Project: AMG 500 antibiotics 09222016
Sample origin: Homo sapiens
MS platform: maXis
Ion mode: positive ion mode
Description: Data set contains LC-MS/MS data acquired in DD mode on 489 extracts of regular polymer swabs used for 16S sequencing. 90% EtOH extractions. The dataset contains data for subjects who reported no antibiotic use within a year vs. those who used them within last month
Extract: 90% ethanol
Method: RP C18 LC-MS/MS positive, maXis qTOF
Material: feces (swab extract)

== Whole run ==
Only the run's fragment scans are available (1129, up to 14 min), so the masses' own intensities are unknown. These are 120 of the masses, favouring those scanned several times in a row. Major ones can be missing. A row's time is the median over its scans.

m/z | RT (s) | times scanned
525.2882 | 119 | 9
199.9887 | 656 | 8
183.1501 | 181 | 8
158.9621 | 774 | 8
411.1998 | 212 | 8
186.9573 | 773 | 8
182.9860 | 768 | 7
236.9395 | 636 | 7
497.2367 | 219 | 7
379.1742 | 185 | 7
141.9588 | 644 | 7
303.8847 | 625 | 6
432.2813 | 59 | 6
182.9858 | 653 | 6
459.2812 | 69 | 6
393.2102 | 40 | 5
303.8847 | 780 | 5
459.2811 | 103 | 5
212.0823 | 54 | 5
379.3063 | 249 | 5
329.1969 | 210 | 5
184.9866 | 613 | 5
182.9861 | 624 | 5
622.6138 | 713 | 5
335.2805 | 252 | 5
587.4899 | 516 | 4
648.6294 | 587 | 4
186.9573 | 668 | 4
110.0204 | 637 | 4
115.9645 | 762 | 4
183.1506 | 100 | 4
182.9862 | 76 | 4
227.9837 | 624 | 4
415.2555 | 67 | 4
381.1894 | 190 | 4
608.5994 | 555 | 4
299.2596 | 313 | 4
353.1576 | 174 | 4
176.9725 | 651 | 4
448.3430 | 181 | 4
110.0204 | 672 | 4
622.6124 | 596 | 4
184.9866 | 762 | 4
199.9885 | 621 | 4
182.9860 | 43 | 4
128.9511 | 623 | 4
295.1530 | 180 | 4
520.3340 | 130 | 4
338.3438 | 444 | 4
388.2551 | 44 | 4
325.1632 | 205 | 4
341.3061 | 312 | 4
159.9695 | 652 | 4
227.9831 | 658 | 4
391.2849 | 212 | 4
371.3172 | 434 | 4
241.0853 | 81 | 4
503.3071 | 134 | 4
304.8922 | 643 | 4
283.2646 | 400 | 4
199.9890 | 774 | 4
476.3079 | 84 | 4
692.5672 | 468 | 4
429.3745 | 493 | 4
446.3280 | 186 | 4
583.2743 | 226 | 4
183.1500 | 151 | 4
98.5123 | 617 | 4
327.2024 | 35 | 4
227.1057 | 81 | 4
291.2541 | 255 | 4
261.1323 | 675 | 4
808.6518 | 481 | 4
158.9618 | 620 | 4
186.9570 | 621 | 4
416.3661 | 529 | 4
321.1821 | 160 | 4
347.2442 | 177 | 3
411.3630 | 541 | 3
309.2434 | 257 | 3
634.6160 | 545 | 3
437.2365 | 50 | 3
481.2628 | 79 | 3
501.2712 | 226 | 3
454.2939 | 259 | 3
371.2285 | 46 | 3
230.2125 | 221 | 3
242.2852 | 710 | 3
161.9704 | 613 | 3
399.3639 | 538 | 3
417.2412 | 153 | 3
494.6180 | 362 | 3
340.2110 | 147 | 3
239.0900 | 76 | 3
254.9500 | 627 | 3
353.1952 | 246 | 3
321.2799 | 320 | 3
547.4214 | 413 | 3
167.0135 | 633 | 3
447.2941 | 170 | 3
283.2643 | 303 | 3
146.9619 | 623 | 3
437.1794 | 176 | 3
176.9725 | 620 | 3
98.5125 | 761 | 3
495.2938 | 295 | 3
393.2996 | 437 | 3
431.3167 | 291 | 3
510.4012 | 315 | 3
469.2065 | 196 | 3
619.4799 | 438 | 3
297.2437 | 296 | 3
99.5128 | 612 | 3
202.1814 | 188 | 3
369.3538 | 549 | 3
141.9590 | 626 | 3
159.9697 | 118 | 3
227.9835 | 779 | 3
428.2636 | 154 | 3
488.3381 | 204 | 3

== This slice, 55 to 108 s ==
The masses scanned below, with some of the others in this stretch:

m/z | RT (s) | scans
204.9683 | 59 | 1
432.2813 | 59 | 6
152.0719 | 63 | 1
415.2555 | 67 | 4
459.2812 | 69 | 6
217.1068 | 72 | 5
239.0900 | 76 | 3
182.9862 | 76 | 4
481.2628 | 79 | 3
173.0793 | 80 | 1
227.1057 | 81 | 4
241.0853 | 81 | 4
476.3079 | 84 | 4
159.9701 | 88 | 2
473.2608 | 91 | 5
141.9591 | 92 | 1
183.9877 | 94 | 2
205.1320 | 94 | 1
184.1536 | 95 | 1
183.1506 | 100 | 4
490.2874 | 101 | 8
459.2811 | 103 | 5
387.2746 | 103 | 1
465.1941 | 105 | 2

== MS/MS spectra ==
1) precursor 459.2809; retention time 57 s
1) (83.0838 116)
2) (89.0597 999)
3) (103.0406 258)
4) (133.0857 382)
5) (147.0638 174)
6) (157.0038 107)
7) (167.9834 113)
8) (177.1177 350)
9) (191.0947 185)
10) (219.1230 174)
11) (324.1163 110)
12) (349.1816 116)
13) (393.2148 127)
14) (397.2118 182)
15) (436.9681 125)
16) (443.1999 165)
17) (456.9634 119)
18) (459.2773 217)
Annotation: [M+H]+ of C20H42O11; best candidate, uncertain: decaethylene glycol, OCCOCCOCCOCCOCCOCCOCCOCCOCCOCCO.

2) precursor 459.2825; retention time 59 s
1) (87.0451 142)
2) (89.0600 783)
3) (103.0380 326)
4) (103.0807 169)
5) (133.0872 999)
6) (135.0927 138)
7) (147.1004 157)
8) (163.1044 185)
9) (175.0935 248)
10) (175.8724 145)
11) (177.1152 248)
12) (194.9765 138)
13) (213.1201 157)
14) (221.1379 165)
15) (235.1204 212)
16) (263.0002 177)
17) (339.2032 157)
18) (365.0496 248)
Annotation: [M+H]+ of C20H42O11, probably decaethylene glycol, OCCOCCOCCOCCOCCOCCOCCOCCOCCOCCO. Some main peaks are unassigned, so the spectrum may be mixed.

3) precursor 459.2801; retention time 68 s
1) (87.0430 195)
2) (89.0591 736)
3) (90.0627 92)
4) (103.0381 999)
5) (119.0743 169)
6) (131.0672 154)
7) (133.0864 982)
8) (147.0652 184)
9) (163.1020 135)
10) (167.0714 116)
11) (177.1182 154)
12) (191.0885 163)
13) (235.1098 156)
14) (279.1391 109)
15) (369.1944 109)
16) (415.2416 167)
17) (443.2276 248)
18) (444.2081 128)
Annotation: Ion formula C20H43O11+; adduct and structure open.

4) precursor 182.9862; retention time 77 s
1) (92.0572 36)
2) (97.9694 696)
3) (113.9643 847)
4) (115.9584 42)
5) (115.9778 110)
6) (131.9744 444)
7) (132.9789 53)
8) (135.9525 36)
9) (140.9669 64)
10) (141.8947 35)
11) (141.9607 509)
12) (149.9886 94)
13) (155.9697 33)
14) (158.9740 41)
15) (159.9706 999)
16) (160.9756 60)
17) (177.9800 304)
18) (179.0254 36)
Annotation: Reads as inorganic or metal-containing ion.

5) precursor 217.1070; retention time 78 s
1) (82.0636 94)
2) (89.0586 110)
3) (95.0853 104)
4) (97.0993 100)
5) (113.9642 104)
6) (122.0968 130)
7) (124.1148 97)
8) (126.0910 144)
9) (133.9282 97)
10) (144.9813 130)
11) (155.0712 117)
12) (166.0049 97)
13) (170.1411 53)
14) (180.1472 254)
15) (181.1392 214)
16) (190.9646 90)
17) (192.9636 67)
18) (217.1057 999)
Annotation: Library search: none. Formula: undetermined. Fragments with one fitting formula: 155.0712 C8H11O3+, 122.0968 C8H12N+, 95.0853 C7H11+.

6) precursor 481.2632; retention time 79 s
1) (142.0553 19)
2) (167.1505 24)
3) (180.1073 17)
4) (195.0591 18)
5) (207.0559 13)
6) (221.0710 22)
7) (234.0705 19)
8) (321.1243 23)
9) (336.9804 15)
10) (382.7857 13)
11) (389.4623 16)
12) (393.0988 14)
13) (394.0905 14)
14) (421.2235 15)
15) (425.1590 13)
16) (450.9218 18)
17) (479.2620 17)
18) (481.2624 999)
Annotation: Tentative composition C20H42NaO11+. Another ion of the same compound would help confirm this.

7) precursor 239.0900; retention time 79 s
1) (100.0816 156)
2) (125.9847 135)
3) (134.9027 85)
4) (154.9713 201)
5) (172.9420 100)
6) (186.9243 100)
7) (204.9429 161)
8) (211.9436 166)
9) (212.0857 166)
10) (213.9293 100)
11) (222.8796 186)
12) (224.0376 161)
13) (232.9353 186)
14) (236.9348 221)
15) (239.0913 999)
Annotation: Tentative composition C10H16NaO5+. This scan alone may not settle the call. Some main peaks are unassigned, so the spectrum may be mixed.

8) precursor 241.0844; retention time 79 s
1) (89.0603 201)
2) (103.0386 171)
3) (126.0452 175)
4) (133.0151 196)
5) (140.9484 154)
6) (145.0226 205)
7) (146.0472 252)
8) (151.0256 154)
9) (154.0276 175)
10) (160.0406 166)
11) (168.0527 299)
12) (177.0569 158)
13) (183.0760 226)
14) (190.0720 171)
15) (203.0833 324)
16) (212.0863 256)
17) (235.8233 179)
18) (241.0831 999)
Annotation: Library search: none. Formula: undetermined. Fragments with one fitting formula: 103.0386 C4H7O3+, 89.0603 C4H9O2+. Possible markers: 89.0603 (polyethylene glycol unit).

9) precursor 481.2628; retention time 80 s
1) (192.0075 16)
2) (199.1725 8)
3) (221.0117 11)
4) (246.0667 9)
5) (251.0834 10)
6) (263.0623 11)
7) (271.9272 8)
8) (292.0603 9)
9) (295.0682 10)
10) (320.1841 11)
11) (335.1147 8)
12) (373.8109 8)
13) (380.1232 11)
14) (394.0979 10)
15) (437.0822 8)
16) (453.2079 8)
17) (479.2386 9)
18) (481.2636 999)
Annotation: Tentative composition C20H42NaO11+. Another ion of the same compound would help confirm this.

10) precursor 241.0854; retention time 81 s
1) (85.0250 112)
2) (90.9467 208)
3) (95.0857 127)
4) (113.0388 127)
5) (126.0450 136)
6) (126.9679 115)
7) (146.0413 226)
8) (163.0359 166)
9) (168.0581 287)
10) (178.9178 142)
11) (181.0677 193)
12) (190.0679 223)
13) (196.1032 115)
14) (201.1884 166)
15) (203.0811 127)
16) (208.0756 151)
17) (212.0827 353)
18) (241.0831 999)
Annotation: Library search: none. Formula: undetermined. Fragments with one fitting formula: 113.0388 C9H5+, 95.0857 C7H11+.

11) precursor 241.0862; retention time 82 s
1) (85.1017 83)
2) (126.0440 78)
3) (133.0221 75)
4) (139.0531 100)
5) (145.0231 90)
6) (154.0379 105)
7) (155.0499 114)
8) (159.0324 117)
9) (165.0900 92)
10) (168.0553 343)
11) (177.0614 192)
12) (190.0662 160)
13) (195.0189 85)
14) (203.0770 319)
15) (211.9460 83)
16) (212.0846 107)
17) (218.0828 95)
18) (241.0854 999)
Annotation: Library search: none. Formula: undetermined. Fragments with one fitting formula: 85.1017 C6H13+.

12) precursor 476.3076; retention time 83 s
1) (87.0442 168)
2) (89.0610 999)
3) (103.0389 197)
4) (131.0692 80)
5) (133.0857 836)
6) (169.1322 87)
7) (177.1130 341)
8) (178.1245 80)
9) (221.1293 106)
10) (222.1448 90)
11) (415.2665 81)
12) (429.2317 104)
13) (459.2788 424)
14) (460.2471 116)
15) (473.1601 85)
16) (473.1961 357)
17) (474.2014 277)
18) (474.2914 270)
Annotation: [M+NH4]+ of C20H42O11, probably decaethylene glycol, OCCOCCOCCOCCOCCOCCOCCOCCOCCOCCO.
Candidates for C20H42O11 [M+NH4]+, with the chance of each: decaethylene glycol, OCCOCCOCCOCCOCCOCCOCCOCCOCCOCCO, p=0.83 | none of these, p=0.17
Annotated peaks: 459.2788 = C20H43O11+ (NH3 lost) | 177.1130 = C8H17O4+ from *CCOCCOCCOCCO | 133.0857 = C6H13O3+ from *CCOCCOCCO | 103.0389 = C4H7O3+ | 89.0610 = C4H9O2+ from *CCOCCO | 87.0442 = C4H7O2+

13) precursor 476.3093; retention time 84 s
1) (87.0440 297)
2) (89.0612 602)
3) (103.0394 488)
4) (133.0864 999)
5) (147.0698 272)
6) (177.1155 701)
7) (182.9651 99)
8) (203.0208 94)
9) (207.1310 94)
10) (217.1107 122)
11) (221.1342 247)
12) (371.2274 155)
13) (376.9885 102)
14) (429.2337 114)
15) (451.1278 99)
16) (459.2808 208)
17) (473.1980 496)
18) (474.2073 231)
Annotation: Tentative composition C20H46NO11+. This scan alone may not settle the call.
Annotated peaks: 459.2808 = C20H43O11+ (NH3 lost) | 371.2274 = C16H35O9+ | 221.1342 = C17H17+ | 217.1107 = C13H15NO2+• | 177.1155 = C11H15NO+• | 133.0864 = C6H13O3+ | 103.0394 = C4H7O3+ | 87.0440 = C4H7O2+

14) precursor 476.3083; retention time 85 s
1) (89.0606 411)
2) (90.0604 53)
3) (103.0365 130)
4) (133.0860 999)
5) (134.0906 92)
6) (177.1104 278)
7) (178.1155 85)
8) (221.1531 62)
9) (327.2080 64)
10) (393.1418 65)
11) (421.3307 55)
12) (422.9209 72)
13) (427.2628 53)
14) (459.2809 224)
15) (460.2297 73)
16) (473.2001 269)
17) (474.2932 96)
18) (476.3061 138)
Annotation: [M+NH4]+ of C20H42O11, probably decaethylene glycol, OCCOCCOCCOCCOCCOCCOCCOCCOCCOCCO.
Candidates for C20H42O11 [M+NH4]+, with the chance of each: decaethylene glycol, OCCOCCOCCOCCOCCOCCOCCOCCOCCOCCO, p=0.83 | none of these, p=0.17
Annotated peaks: 476.3061 = C20H46NO11+ (precursor) | 459.2809 = C20H43O11+ (NH3 lost) | 221.1531 = C14H21O2+ | 133.0860 = C6H13O3+ from *CCOCCOCCO | 89.0606 = C4H9O2+ from *CCOCCO

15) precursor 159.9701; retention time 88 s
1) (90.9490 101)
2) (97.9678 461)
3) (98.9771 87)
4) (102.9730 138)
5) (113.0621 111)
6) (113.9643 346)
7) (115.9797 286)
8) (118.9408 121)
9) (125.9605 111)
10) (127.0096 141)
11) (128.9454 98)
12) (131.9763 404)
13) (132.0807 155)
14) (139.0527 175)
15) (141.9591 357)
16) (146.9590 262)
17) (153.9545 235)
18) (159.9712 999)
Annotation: Tentative composition C4H2NO4S+.

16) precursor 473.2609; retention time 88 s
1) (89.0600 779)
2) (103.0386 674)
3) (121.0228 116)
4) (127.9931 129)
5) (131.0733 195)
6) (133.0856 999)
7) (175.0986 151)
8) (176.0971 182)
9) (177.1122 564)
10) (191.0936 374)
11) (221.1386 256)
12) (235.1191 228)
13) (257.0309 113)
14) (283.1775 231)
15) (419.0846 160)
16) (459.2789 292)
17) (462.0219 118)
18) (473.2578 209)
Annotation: Ion formula C20H41O12+; adduct and structure open. This scan alone may not settle the call.
Annotated peaks: 473.2578 = C20H41O12+ (precursor) | 283.1775 = C12H27O7+ | 235.1191 = C10H19O6+ | 221.1386 = C10H21O5+ | 177.1122 = C8H17O4+ | 133.0856 = C6H13O3+ | 103.0386 = C4H7O3+ | 89.0600 = C4H9O2+

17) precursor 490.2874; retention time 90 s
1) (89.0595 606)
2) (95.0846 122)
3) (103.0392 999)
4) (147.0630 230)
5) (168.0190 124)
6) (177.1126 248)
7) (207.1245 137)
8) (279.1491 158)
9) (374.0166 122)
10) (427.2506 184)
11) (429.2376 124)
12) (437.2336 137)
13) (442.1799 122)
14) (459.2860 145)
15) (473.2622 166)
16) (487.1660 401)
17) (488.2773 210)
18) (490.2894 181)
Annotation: Tentative composition C20H44NO12+.

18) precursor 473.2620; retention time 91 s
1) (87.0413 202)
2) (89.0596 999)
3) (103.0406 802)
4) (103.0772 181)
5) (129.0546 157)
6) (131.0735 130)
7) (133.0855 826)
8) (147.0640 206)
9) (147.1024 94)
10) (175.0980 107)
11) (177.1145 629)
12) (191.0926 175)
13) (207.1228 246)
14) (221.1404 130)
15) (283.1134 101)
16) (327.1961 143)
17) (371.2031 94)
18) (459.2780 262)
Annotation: Tentative composition C20H41O12+. This scan alone may not settle the call.

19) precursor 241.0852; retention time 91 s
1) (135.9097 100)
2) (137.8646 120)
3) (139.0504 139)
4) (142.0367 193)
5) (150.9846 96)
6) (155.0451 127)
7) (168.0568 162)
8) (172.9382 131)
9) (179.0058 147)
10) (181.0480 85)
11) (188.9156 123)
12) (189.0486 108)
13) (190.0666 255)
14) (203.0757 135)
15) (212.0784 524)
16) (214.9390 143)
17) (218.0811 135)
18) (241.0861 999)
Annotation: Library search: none. Formula: undetermined.

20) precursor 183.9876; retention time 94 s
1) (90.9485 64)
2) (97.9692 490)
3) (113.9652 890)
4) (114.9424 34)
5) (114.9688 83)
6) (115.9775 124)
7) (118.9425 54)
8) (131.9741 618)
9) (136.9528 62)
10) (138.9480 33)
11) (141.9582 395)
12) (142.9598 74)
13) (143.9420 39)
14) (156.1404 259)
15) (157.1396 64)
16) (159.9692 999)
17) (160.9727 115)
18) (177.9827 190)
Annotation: Reads as inorganic or metal-containing ion.

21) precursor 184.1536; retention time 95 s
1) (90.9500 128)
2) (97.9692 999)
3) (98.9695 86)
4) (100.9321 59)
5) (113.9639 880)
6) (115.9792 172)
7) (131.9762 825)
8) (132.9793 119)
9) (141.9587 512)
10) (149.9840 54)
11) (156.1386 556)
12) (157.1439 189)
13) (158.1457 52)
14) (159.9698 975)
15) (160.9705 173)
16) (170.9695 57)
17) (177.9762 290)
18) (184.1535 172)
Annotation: Reads as inorganic or metal-containing ion.

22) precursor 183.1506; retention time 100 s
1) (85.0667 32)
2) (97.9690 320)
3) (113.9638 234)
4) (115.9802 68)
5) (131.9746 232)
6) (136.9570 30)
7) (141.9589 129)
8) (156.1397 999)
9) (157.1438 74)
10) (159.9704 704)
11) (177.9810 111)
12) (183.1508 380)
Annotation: Likely formula C10H18N2O ([M+H]+, ion C10H19N2O+). Some main peaks are unassigned, so the spectrum may be mixed.

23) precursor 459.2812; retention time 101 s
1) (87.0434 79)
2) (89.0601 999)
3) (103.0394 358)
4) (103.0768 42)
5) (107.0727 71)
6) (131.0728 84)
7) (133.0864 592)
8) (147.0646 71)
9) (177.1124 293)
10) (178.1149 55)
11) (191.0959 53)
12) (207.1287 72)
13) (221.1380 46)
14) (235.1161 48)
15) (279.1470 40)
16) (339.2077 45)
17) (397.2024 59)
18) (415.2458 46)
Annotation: [M+H]+ of C20H42O11, probably decaethylene glycol, OCCOCCOCCOCCOCCOCCOCCOCCOCCOCCO. Class: Organooxygen compounds.
Candidates for C20H42O11 [M+H]+, with the chance of each: decaethylene glycol, OCCOCCOCCOCCOCCOCCOCCOCCOCCOCCO, p=0.75 | none of these, p=0.25
Annotated peaks: 221.1380 = C10H21O5+ from *CCOCCOCCOCCOCCO | 177.1124 = C8H17O4+ from *CCOCCOCCOCCO | 147.0646 = C6H11O4+ | 133.0864 = C6H13O3+ from *CCOCCOCCO | 103.0394 = C4H7O3+ | 89.0601 = C4H9O2+ from *CCOCCO | 87.0434 = C4H7O2+

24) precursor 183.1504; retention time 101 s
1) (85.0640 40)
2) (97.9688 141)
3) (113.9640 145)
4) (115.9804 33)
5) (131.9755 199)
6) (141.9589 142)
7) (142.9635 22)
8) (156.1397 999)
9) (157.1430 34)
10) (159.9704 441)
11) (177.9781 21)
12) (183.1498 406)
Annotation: Likely formula C10H18N2O ([M+H]+, ion C10H19N2O+).

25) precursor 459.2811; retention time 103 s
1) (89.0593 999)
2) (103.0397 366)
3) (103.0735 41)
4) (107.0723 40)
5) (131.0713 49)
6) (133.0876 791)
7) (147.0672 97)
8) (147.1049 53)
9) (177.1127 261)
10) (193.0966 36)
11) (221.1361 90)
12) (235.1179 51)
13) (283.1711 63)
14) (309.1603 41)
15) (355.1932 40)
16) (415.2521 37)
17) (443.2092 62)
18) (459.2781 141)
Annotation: [M+H]+ of C20H42O11, probably decaethylene glycol, OCCOCCOCCOCCOCCOCCOCCOCCOCCOCCO. This scan alone may not settle the call.
Candidates for C20H42O11 [M+H]+, with the chance of each: decaethylene glycol, OCCOCCOCCOCCOCCOCCOCCOCCOCCOCCO, p=0.74 | none of these, p=0.26
Annotated peaks: 459.2781 = C20H43O11+ (precursor) | 235.1179 = C10H19O6+ | 177.1127 = C8H17O4+ from *CCOCCOCCOCCO | 131.0713 = C6H11O3+ | 103.0397 = C4H7O3+ | 89.0593 = C4H9O2+ from *CCOCCO

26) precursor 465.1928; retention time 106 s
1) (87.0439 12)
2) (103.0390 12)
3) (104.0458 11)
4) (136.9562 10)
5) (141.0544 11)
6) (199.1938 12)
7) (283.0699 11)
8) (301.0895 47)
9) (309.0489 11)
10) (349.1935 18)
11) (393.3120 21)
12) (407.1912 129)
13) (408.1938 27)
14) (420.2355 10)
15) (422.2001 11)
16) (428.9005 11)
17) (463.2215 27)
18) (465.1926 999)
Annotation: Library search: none. Formula: undetermined. Fragments with one fitting formula: 103.0390 C4H7O3+, 87.0439 C4H7O2+.

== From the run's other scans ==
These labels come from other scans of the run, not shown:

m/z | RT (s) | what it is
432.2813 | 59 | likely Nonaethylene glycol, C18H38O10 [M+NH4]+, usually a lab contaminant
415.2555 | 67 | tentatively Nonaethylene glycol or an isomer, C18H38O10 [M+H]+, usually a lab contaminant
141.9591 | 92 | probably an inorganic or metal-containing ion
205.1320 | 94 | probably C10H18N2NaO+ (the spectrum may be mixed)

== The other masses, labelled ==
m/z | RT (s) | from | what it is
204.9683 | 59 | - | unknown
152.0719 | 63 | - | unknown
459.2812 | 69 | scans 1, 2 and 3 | likely decaethylene glycol, C20H42O11 [M+H]+ (the spectrum may be mixed), usually a lab contaminant
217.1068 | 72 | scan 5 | unknown
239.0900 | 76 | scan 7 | tentatively C10H16NaO5+ (the spectrum may be mixed)
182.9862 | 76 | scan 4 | probably an inorganic or metal-containing ion
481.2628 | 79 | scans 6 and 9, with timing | probably [M+Na]+ of the molecule that gives 476.3079 (likely decaethylene glycol), usually a lab contaminant
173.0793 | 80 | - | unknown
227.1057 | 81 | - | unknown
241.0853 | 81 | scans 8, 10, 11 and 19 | unknown
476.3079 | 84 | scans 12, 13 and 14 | likely decaethylene glycol, C20H42O11 [M+NH4]+, usually a lab contaminant
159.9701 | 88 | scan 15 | tentatively C4H2NO4S+
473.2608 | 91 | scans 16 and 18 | probably C20H41O12+
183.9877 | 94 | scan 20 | probably an inorganic or metal-containing ion
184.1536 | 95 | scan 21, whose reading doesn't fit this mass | unknown
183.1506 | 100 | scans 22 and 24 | probably C10H18N2O [M+H]+ (the spectrum may be mixed)
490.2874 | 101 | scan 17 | tentatively C20H44NO12+
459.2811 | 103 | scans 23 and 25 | likely decaethylene glycol, C20H42O11 [M+H]+, usually a lab contaminant
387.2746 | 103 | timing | probably [2M+Na]+ of the molecule that gives 183.1506 (C10H18N2O)
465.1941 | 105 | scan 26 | unknown

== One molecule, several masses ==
- At 84 s, 2 masses probably come from one molecule, likely decaethylene glycol (C20H42O11), usually a lab contaminant: 476.3079 [M+NH4]+ and 481.2628 [M+Na]+.
- At 100 s, 2 masses probably come from one molecule, C10H18N2O: 183.1506 [M+H]+ and 387.2746 [2M+Na]+.